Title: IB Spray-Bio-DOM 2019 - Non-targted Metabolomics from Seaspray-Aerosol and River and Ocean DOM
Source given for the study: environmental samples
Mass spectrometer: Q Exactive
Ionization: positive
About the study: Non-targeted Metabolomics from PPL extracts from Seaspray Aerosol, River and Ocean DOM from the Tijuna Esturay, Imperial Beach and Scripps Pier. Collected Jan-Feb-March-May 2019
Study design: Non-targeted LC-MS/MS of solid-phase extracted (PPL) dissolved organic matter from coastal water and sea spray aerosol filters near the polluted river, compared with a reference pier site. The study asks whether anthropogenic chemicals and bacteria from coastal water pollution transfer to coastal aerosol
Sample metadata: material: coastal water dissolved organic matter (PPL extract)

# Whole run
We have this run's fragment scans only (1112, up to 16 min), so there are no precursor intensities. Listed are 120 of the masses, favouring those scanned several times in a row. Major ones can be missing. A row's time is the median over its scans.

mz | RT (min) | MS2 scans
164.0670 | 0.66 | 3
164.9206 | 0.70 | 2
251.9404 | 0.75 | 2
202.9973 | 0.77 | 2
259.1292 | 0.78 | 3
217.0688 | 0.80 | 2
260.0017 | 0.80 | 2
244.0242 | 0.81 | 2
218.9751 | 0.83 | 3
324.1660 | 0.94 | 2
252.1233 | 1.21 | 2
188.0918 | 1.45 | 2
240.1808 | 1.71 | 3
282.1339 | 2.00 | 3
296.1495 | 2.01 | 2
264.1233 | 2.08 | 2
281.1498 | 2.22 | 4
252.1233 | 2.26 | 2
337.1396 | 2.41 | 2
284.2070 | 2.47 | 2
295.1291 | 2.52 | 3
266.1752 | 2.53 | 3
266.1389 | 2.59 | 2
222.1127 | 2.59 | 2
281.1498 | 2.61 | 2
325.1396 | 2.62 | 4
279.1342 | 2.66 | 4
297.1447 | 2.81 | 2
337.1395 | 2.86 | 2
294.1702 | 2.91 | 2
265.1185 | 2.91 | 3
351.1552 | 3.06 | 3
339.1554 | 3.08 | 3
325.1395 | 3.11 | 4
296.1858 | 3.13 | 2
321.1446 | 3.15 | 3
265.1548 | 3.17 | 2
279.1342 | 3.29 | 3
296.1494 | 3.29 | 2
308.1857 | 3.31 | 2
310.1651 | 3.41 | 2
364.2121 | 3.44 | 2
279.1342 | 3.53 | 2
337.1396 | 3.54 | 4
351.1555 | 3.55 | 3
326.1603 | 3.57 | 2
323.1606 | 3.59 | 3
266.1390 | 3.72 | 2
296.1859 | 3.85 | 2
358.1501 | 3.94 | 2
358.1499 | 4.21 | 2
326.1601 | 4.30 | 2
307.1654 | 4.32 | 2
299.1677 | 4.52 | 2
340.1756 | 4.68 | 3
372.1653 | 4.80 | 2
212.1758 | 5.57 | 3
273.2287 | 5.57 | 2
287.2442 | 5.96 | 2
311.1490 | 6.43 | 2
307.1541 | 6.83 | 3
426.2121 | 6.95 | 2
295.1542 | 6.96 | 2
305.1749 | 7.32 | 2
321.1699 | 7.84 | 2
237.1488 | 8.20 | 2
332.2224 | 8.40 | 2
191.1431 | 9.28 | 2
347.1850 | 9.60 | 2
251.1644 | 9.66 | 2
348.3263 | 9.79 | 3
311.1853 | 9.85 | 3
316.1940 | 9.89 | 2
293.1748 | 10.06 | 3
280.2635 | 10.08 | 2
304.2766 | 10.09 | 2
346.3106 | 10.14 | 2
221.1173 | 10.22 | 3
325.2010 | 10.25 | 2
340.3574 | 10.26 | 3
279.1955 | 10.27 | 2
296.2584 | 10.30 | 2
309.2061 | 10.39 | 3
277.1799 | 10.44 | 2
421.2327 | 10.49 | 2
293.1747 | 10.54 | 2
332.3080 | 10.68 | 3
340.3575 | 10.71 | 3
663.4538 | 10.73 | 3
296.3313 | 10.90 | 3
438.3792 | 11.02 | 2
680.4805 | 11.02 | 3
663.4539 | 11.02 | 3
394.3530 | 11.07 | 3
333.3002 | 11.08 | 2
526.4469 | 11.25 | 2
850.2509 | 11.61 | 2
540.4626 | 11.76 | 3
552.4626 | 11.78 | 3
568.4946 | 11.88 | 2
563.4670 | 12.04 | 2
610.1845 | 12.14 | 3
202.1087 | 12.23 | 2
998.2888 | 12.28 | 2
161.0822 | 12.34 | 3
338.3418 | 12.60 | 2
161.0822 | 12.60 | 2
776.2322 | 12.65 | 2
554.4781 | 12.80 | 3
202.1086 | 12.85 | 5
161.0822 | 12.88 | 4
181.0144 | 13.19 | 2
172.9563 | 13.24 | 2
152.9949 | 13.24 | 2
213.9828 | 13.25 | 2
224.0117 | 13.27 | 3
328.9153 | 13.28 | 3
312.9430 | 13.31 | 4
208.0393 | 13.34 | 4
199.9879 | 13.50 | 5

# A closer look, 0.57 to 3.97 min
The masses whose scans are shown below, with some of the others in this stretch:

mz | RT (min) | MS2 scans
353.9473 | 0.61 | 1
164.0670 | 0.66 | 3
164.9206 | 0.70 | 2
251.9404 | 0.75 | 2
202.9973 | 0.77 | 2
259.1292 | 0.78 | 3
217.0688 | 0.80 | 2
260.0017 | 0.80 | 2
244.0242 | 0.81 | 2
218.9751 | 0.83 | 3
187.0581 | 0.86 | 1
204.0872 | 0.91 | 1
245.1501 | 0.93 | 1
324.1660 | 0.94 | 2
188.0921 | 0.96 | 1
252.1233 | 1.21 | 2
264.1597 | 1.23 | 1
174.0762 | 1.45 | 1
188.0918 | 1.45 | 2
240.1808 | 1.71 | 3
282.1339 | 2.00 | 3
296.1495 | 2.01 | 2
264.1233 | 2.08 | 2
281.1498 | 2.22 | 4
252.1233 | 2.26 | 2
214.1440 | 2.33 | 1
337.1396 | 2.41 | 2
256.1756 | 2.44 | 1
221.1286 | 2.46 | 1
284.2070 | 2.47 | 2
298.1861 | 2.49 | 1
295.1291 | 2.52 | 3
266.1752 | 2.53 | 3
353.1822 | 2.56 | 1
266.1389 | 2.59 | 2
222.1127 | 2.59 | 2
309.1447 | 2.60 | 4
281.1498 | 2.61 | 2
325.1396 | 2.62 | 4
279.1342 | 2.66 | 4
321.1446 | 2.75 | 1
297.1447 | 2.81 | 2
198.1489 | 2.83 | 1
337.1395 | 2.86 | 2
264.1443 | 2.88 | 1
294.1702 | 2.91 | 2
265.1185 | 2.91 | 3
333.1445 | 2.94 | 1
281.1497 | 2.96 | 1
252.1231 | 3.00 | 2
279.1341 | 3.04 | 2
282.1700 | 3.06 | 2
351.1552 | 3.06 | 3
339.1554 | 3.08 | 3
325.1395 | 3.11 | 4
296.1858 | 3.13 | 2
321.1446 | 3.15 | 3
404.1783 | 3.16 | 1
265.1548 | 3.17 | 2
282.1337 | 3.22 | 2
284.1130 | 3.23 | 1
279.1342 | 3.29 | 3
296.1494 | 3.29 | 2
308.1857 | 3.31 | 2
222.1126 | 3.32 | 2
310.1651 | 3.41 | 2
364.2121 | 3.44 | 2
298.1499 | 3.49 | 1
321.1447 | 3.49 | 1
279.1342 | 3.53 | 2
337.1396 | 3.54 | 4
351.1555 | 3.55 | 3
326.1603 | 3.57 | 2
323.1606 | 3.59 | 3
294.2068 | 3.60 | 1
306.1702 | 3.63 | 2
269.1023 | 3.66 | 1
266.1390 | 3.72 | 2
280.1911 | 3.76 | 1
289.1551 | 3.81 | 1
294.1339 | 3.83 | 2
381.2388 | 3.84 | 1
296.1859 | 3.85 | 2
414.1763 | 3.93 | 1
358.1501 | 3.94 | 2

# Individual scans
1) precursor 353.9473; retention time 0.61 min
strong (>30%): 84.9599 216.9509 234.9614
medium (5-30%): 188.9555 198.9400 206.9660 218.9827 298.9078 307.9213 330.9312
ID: Reads as inorganic or metal-containing ion.

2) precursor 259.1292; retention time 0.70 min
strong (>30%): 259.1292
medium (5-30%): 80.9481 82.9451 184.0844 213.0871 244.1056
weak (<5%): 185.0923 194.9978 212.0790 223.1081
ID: Likely formula C11H18N2O5 ([M+H]+, ion C11H19N2O5+).
Assigned peaks: 184.0844 = C8H12N2O3+•; 185.0923 = C8H13N2O3+ (loss of C3H6O2); 212.0790 = C9H12N2O4+•; 213.0871 = C9H13N2O4+ (loss of C2H6O); 223.1081 = C11H15N2O3+ (loss of 2 H2O); 244.1056 = C10H16N2O5+•; 259.1292 = C11H19N2O5+ precursor
Possible structures for C11H18N2O5 [M+H]+ (probability): aplysiapalythine C, CN=C1CC(O)(CO)CC(NCC(=O)O)=C1OC 0.29; COC1=C(NC=C(O)CO)CC(O)(CO)CC1=N (in silico) 0.06; not listed 0.65

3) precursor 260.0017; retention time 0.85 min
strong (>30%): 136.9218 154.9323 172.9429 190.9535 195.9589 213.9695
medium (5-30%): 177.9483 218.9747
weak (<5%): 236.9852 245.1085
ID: Reads as inorganic or metal-containing ion.

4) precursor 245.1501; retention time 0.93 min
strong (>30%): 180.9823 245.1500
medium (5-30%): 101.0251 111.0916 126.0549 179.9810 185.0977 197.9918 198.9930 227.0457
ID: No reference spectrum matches. No formula scored well. Low-mass fragments fit 126.0549 C6H8NO2+, 111.0916 C6H11N2+.

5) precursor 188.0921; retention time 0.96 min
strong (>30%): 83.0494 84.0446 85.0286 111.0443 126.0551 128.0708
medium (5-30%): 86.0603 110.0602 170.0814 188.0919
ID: Composition C8H14NO4+; not identified further. Possibly formed in the source.
Assigned peaks: 83.0494 = C5H7O+ (loss of C3H7NO3); 84.0446 = C4H6NO+ (loss of C4H8O3); 85.0286 = C4H5O2+ (loss of C4H9NO2); 86.0603 = C4H8NO+ (loss of C4H6O3); 110.0602 = C6H8NO+ (loss of C2H6O3); 111.0443 = C6H7O2+ (loss of C2H7NO2); 126.0551 = C6H8NO2+ (loss of C2H6O2); 128.0708 = C6H10NO2+ (loss of C2H4O2); 170.0814 = C8H12NO3+ (loss of H2O); 188.0919 = C8H14NO4+ precursor

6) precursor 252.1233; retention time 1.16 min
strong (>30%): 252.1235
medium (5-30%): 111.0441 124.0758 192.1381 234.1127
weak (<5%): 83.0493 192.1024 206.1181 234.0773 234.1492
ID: Composition C13H18NO4+; not identified further.
Assigned peaks: 83.0493 = C5H7O+ (loss of C8H11NO3); 111.0441 = C6H7O2+ (loss of C7H11NO2); 124.0758 = C7H10NO+ (loss of C6H8O3); 192.1024 = C11H14NO2+ (loss of C2H4O2); 206.1181 = C12H16NO2+ (loss of CH2O2); 234.1127 = C13H16NO3+ (loss of H2O); 252.1235 = C13H18NO4+ precursor

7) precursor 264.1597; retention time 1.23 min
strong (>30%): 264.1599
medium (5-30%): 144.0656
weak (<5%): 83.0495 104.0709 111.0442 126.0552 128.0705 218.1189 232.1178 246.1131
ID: Composition C15H22NO3+; not identified further.
Assigned peaks: 83.0495 = C5H7O+ (loss of C10H15NO2); 104.0709 = C4H10NO2+ (loss of C11H12O); 111.0442 = C6H7O2+ (loss of C9H15NO); 126.0552 = C6H8NO2+ (loss of C9H14O); 128.0705 = C6H10NO2+ (loss of C9H12O); 144.0656 = C6H10NO3+ (loss of C9H12); 264.1599 = C15H22NO3+ precursor

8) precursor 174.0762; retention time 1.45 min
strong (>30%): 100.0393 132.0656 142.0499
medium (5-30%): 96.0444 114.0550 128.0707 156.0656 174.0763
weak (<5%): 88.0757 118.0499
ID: Likely formula C7H11NO4 ([M+H]+, ion C7H12NO4+).
Assigned peaks: 96.0444 = C5H6NO+ (loss of C2H6O3); 100.0393 = C4H6NO2+ (loss of C3H6O2); 114.0550 = C5H8NO2+ (loss of C2H4O2); 128.0707 = C6H10NO2+ (loss of CH2O2); 132.0656 = C5H10NO3+ (loss of C2H2O); 142.0499 = C6H8NO3+ (loss of CH4O); 156.0656 = C7H10NO3+ (loss of H2O); 174.0763 = C7H12NO4+ precursor

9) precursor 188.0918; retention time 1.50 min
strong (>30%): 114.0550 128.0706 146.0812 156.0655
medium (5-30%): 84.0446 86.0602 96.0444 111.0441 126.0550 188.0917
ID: Composition C8H14NO4+; not identified further.
Assigned peaks: 84.0446 = C4H6NO+ (loss of C4H8O3); 86.0602 = C4H8NO+ (loss of C4H6O3); 96.0444 = C5H6NO+ (loss of C3H8O3); 111.0441 = C6H7O2+ (loss of C2H7NO2); 114.0550 = C5H8NO2+ (loss of C3H6O2); 126.0550 = C6H8NO2+ (loss of C2H6O2); 128.0706 = C6H10NO2+ (loss of C2H4O2); 146.0812 = C6H12NO3+ (loss of C2H2O); 156.0655 = C7H10NO3+ (loss of CH4O); 188.0917 = C8H14NO4+ precursor

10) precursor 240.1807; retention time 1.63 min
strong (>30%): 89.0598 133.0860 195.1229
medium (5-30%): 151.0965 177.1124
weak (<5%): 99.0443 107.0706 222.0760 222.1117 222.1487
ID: Likely formula C10H22O5 ([M+NH4]+, ion C10H26NO5+).
Assigned peaks: 89.0598 = C4H9O2+; 107.0706 = C4H11O3+ (loss of C6H15NO2); 151.0965 = C6H15O4+ (loss of C4H11NO); 177.1124 = C8H17O4+; 195.1229 = C8H19O5+ (loss of C2H7N)
Possible structures for C10H22O5 [M+NH4]+ (probability): 3,6,9,12-Tetraoxatetradecan-1-ol, CCOCCOCCOCCOCCO 0.43; not listed 0.57

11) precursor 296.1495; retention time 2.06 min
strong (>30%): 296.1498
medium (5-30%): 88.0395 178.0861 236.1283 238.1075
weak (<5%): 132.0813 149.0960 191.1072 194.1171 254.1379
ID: Likely formula C15H21NO5 ([M+H]+, ion C15H22NO5+).
Assigned peaks: 88.0395 = C3H6NO2+; 132.0813 = C9H10N+ (loss of C6H12O5); 149.0960 = C10H13O+ (loss of C5H9NO4); 178.0861 = C10H12NO2+ (loss of C5H10O3); 191.1072 = C12H15O2+ (loss of C3H7NO3); 194.1171 = C11H16NO2+ (loss of C4H6O3); 236.1283 = C13H18NO3+ (loss of C2H4O2); 238.1075 = C12H16NO4+ (loss of C3H6O); 296.1498 = C15H22NO5+ precursor

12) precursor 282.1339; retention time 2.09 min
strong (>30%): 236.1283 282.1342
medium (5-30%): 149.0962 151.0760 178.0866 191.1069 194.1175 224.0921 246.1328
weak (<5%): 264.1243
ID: Likely formula C14H19NO5 ([M+H]+, ion C14H20NO5+).
Assigned peaks: 149.0962 = C10H13O+ (loss of C4H7NO4); 151.0760 = C9H11O2+ (loss of C5H9NO3); 178.0866 = C10H12NO2+ (loss of C4H8O3); 191.1069 = C12H15O2+ (loss of C2H5NO3); 194.1175 = C11H16NO2+ (loss of C3H4O3); 224.0921 = C11H14NO4+ (loss of C3H6O); 236.1283 = C13H18NO3+ (loss of CH2O2); 282.1342 = C14H20NO5+ precursor
Possible structures for C14H19NO5 [M+H]+ (probability): CC(=O)C=CC=C(C)C1CNC(C(=O)O)C1CC(=O)O (in silico) 0.22; not listed 0.78

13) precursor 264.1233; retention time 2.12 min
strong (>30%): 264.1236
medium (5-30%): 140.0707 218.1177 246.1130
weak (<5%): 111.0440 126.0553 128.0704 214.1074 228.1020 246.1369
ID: Comes out with scan 12, and the two masses fit one molecule, C14H19NO5, as [M+H]+ there and [M+H-H2O]+ here. That would make the ion C14H18NO4+.
Assigned peaks: 111.0440 = C6H7O2+ (loss of C8H11NO2); 126.0553 = C6H8NO2+ (loss of C8H10O2); 128.0704 = C6H10NO2+ (loss of C8H8O2); 140.0707 = C7H10NO2+ (loss of C7H8O2); 214.1074 = C10H16NO4+ (loss of C4H2); 218.1177 = C13H16NO2+ (loss of CH2O2); 228.1020 = C14H14NO2+ (loss of 2 H2O); 246.1130 = C14H16NO3+ (loss of H2O); 264.1236 = C14H18NO4+ precursor

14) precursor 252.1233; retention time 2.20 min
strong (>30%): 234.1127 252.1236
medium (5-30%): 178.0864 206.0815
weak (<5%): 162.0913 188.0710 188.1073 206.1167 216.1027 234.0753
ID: Likely formula C13H17NO4 ([M+H]+, ion C13H18NO4+).
Assigned peaks: 178.0864 = C10H12NO2+ (loss of C3H6O2); 206.0815 = C11H12NO3+ (loss of C2H6O); 216.1027 = C13H14NO2+ (loss of 2 H2O); 234.1127 = C13H16NO3+ (loss of H2O); 252.1236 = C13H18NO4+ precursor

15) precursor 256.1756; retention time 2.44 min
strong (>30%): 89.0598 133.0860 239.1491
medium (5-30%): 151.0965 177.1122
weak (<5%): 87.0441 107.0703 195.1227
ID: pentaethylene glycol, OCCOCCOCCOCCOCCO; C10H22O6, [M+NH4]+. No standard was run.
Assigned peaks: 89.0598 = C4H9O2+ (*CCOCCO); 133.0860 = C6H13O3+ (*CCOCCOCCO); 151.0965 = C6H15O4+ (*OCCOCCOCCO); 177.1122 = C8H17O4+ (*CCOCCOCCOCCO); 195.1227 = C8H19O5+ (*OCCOCCOCCOCCO); 239.1491 = C10H23O6+ (loss of NH3)
Possible structures for C10H22O6 [M+NH4]+ (probability): pentaethylene glycol, OCCOCCOCCOCCOCCO 0.91; not listed 0.09

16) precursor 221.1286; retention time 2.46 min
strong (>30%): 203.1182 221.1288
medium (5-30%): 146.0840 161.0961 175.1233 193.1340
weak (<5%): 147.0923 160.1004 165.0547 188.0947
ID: Likely formula C12H16N2O2 ([M+H]+, ion C12H17N2O2+).
Assigned peaks: 146.0840 = C9H10N2+•; 161.0961 = C11H13O+ (loss of CH4N2O); 175.1233 = C11H15N2+ (loss of CH2O2); 193.1340 = C11H17N2O+ (loss of CO); 203.1182 = C12H15N2O+ (loss of H2O); 221.1288 = C12H17N2O2+ precursor

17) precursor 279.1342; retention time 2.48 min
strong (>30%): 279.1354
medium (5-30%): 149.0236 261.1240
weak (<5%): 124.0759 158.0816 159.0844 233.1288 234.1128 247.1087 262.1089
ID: Composition C14H19N2O4+; not identified further.
Assigned peaks: 124.0759 = C7H10NO+ (loss of C7H9NO3); 149.0236 = C8H5O3+ (loss of C6H14N2O); 158.0816 = C7H12NO3+ (loss of C7H7NO); 233.1288 = C13H17N2O2+ (loss of CH2O2); 234.1128 = C13H16NO3+ (loss of CH3NO); 247.1087 = C13H15N2O3+ (loss of CH4O); 261.1240 = C14H17N2O3+ (loss of H2O); 279.1354 = C14H19N2O4+ precursor

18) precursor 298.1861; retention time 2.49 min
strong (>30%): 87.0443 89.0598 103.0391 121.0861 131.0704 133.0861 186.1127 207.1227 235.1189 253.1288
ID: Composition C12H28NO7+; not identified further.
Assigned peaks: 87.0443 = C4H7O2+; 89.0598 = C4H9O2+; 103.0391 = C4H7O3+; 121.0861 = C5H13O3+ (loss of C7H15NO4); 131.0704 = C6H11O3+; 133.0861 = C6H13O3+ (loss of C6H15NO4); 186.1127 = C9H16NO3+; 207.1227 = C9H19O5+ (loss of C3H9NO2); 253.1288 = C10H21O7+ (loss of C2H7N)

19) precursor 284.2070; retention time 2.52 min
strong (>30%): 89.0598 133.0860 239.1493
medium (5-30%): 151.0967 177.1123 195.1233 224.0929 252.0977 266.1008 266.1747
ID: Likely formula C12H26O6 ([M+NH4]+, ion C12H30NO6+).
Assigned peaks: 89.0598 = C4H9O2+; 133.0860 = C6H13O3+; 151.0967 = C6H15O4+ (loss of C6H15NO2); 195.1233 = C8H19O5+ (loss of C4H11NO); 239.1493 = C10H23O6+ (loss of C2H7N)
Possible structures for C12H26O6 [M+NH4]+ (probability): 3,6,9,12,15-Pentaoxaheptadecan-1-ol, CCOCCOCCOCCOCCOCCO 0.41; not listed 0.59

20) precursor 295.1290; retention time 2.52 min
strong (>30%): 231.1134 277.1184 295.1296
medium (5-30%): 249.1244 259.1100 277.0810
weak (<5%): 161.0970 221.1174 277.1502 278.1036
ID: Composition C14H19N2O5+; not identified further.
Assigned peaks: 161.0970 = C11H13O+ (loss of C3H6N2O4); 221.1174 = C13H17O3+ (loss of CH2N2O2); 231.1134 = C13H15N2O2+ (loss of CH2O2 + H2O); 249.1244 = C13H17N2O3+ (loss of CH2O2); 277.1184 = C14H17N2O4+ (loss of H2O); 295.1296 = C14H19N2O5+ precursor

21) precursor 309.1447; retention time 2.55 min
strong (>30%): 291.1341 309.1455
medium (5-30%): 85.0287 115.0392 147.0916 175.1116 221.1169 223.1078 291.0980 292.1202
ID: Composition C15H21N2O5+; not identified further.
Assigned peaks: 85.0287 = C4H5O2+; 115.0392 = C5H7O3+ (loss of C10H14N2O2); 147.0916 = C9H11N2+ (loss of C6H10O5); 175.1116 = C12H15O+ (loss of C3H6N2O4); 221.1169 = C13H17O3+ (loss of C2H4N2O2); 223.1078 = C11H15N2O3+ (loss of C4H6O2); 291.1341 = C15H19N2O4+ (loss of H2O); 309.1455 = C15H21N2O5+ precursor

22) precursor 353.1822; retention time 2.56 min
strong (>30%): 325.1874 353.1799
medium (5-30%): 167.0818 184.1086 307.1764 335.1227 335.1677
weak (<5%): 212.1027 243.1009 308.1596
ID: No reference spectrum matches. No formula scored well. Losses from the precursor: CO to 325.1874, CH2O2 to 307.1764. Low-mass fragments fit 167.0818 C8H11N2O2+.

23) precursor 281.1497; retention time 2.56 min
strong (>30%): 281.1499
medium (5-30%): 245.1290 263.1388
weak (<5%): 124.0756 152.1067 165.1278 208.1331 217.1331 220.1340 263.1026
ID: Best ion formula, uncertain: C14H21N2O4+.
Assigned peaks: 124.0756 = C7H10NO+ (loss of C7H11NO3); 152.1067 = C9H14NO+ (loss of C5H7NO3); 165.1278 = C11H17O+ (loss of C3H4N2O3); 208.1331 = C12H18NO2+ (loss of C2H3NO2); 217.1331 = C13H17N2O+ (loss of CH2O2 + H2O); 220.1340 = C13H18NO2+ (loss of CH3NO2); 245.1290 = C14H17N2O2+ (loss of 2 H2O); 263.1388 = C14H19N2O3+ (loss of H2O); 281.1499 = C14H21N2O4+ precursor

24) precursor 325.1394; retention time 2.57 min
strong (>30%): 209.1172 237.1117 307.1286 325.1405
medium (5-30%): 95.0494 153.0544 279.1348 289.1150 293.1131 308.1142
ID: Composition C15H21N2O6+; not identified further.
Assigned peaks: 95.0494 = C6H7O+; 153.0544 = C8H9O3+ (loss of C7H12N2O3); 209.1172 = C12H17O3+ (loss of C3H4N2O3); 237.1117 = C13H17O4+ (loss of C2H4N2O2); 279.1348 = C14H19N2O4+ (loss of CH2O2); 293.1131 = C14H17N2O5+ (loss of CH4O); 307.1286 = C15H19N2O5+ (loss of H2O); 325.1405 = C15H21N2O6+ precursor

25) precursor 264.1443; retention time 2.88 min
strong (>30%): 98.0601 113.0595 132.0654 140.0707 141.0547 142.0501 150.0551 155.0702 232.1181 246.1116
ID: Likely formula C11H21NO6 ([M+H]+, ion C11H22NO6+).
Assigned peaks: 98.0601 = C5H8NO+ (loss of C6H14O5); 113.0595 = C6H9O2+ (loss of C5H13NO4); 132.0654 = C5H10NO3+ (loss of C6H12O3); 140.0707 = C7H10NO2+; 141.0547 = C7H9O3+; 142.0501 = C6H8NO3+; 150.0551 = C8H8NO2+; 155.0702 = C8H11O3+; 232.1181 = C10H18NO5+ (loss of CH4O)

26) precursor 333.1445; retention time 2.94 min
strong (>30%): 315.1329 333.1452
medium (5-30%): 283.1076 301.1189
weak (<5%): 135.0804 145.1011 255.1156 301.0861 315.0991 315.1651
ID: Likely formula C17H20N2O5 ([M+H]+, ion C17H21N2O5+).

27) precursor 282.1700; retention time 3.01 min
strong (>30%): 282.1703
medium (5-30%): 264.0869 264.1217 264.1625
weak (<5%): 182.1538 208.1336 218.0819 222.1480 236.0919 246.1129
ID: Best ion formula, uncertain: C15H24NO4+.

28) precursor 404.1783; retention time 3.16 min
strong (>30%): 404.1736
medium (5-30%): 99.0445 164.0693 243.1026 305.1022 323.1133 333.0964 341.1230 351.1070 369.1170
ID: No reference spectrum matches. No formula scored well. Low-mass fragments fit 99.0445 C5H7O2+.

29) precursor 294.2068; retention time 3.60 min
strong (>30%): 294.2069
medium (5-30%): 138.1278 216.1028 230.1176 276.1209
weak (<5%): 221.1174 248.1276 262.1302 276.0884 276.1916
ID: Composition C17H28NO3+; not identified further.

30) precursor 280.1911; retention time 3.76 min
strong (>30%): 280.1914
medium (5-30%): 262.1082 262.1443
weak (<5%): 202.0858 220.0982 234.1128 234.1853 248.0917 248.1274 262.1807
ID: Best ion formula, uncertain: C16H26NO3+.

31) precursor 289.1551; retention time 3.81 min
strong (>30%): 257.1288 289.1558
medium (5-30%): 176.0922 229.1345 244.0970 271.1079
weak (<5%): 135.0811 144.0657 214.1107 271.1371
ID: [M+H]+ of C16H20N2O3; best candidate, uncertain: COC(=O)c1ccc(C)cc1C1=NC(C)(C(C)C)C(=O)N1.
Assigned peaks: 144.0657 = C6H10NO3+ (loss of C10H11N); 229.1345 = C14H17N2O+ (loss of C2H4O2); 244.0970 = C14H14NO3+ (loss of C2H7N); 257.1288 = C15H17N2O2+ (loss of CH4O); 289.1558 = C16H21N2O3+ precursor
Possible structures for C16H20N2O3 [M+H]+ (probability): COC(=O)c1ccc(C)cc1C1=NC(C)(C(C)C)C(=O)N1 0.58; Imazamethabenz methyl (meta), COC(=O)c1cc(C)ccc1C1=NC(C)(C(C)C)C(=O)N1 0.16; Rollipyrrole, C=CC1=C(C)C(=O)NC1(C=C1NC(=O)C(CC)=C1C)OC 0.06; CCC1=C(C)C(=O)NC1=Cc1[nH]c(C)c(C(=O)OC)c1C 0.04; not listed 0.16

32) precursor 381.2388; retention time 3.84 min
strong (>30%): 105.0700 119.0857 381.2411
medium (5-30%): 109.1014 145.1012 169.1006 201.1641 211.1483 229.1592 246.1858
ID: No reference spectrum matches. Formula candidates: C20H33N2O5+, score 0.44. Low-mass fragments fit 145.1012 C11H13+, 119.0857 C9H11+, 109.1014 C8H13+, 105.0700 C8H9+.

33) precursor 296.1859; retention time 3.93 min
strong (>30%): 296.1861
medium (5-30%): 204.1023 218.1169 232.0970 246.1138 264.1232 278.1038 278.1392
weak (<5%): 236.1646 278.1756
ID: Composition C16H26NO4+; not identified further. This ion alone may not settle the call.

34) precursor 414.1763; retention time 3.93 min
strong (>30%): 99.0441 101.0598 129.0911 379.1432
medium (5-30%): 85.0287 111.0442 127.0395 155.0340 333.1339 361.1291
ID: Likely formula C19H24O9 ([M+NH4]+, ion C19H28NO9+).
Assigned peaks: 85.0287 = C4H5O2+; 99.0441 = C5H7O2+; 101.0598 = C5H9O2+; 111.0442 = C6H7O2+; 127.0395 = C6H7O3+; 129.0911 = C7H13O2+; 155.0340 = C7H7O4+; 333.1339 = C18H21O6+; 361.1291 = C19H21O7+ (loss of 2 H2O + NH3)

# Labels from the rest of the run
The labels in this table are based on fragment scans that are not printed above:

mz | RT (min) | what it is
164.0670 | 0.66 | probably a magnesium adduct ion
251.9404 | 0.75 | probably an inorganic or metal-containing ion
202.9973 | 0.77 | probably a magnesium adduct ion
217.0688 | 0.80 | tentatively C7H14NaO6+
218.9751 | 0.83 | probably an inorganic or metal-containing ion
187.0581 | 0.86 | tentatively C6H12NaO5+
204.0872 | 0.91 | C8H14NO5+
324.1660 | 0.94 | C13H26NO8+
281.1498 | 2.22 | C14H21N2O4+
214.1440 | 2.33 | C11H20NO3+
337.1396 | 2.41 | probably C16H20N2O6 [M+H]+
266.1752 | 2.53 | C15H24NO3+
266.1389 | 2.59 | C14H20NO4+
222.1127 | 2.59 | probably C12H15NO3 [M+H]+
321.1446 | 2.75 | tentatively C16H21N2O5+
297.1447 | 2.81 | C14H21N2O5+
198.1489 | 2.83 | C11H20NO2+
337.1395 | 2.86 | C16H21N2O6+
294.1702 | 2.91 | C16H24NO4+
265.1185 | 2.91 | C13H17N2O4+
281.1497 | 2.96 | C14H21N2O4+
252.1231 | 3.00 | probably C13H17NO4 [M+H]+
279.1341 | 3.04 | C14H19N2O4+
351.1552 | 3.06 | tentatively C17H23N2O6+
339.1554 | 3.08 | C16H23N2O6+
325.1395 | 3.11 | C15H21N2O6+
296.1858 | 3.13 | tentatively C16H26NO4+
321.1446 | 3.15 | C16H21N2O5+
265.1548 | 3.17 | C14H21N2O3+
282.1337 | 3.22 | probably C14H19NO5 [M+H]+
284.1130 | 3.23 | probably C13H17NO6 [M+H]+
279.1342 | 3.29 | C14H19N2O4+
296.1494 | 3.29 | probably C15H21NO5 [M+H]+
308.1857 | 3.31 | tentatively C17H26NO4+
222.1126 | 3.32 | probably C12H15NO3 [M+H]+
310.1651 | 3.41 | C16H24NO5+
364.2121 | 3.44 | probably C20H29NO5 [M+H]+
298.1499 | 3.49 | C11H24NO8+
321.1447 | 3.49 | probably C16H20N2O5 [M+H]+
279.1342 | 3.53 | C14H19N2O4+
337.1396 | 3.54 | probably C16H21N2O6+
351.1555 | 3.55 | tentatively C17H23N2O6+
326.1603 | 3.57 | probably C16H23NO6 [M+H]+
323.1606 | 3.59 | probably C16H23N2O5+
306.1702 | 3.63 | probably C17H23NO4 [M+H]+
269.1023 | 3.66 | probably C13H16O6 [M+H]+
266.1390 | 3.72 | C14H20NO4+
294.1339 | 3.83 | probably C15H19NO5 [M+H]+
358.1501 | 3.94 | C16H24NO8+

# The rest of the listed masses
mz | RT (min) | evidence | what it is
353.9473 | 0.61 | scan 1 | probably an inorganic or metal-containing ion
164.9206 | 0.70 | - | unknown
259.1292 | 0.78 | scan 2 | probably C11H18N2O5 [M+H]+
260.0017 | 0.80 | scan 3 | probably an inorganic or metal-containing ion
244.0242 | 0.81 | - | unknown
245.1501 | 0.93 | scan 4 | unknown
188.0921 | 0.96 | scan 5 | C8H14NO4+
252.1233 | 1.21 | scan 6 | C13H18NO4+
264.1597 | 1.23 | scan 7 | C15H22NO3+
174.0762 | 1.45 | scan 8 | probably C7H11NO4 [M+H]+
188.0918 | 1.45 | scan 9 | C8H14NO4+
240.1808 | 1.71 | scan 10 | probably C10H22O5 [M+NH4]+
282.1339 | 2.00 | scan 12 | probably C14H19NO5 [M+H]+
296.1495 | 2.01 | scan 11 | probably C15H21NO5 [M+H]+
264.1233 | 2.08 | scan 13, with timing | probably [M+H-H2O]+ of the molecule that gives 282.1339 (C14H19NO5)
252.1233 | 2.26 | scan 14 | probably C13H17NO4 [M+H]+
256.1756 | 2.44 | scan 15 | pentaethylene glycol, C10H22O6 [M+NH4]+, usually a lab contaminant
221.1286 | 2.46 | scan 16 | probably C12H16N2O2 [M+H]+
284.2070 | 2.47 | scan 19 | probably C12H26O6 [M+NH4]+
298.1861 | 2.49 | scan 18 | C12H28NO7+
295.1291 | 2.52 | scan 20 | C14H19N2O5+
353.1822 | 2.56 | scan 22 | unknown
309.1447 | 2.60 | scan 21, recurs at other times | C15H21N2O5+ (perhaps background, or a peak's tail)
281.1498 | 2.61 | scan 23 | tentatively C14H21N2O4+
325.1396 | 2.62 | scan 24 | C15H21N2O6+
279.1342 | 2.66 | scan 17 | C14H19N2O4+
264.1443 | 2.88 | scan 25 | probably C11H21NO6 [M+H]+
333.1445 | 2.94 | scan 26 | probably C17H20N2O5 [M+H]+
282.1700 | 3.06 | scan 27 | tentatively C15H24NO4+
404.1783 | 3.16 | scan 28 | unknown
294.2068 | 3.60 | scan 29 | probably C17H28NO3+
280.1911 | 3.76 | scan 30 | tentatively C16H26NO3+
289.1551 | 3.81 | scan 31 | tentatively COC(=O)c1ccc(C)cc1C1=NC(C)(C(C)C)C(=O)N1, C16H20N2O3 [M+H]+
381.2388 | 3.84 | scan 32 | unknown
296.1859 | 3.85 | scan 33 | probably C16H26NO4+
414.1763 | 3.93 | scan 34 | probably C19H24O9 [M+NH4]+

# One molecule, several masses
- At 2.00 min, 2 masses probably come from one molecule, C14H19NO5: 282.1339 [M+H]+ and 264.1233 [M+H-H2O]+.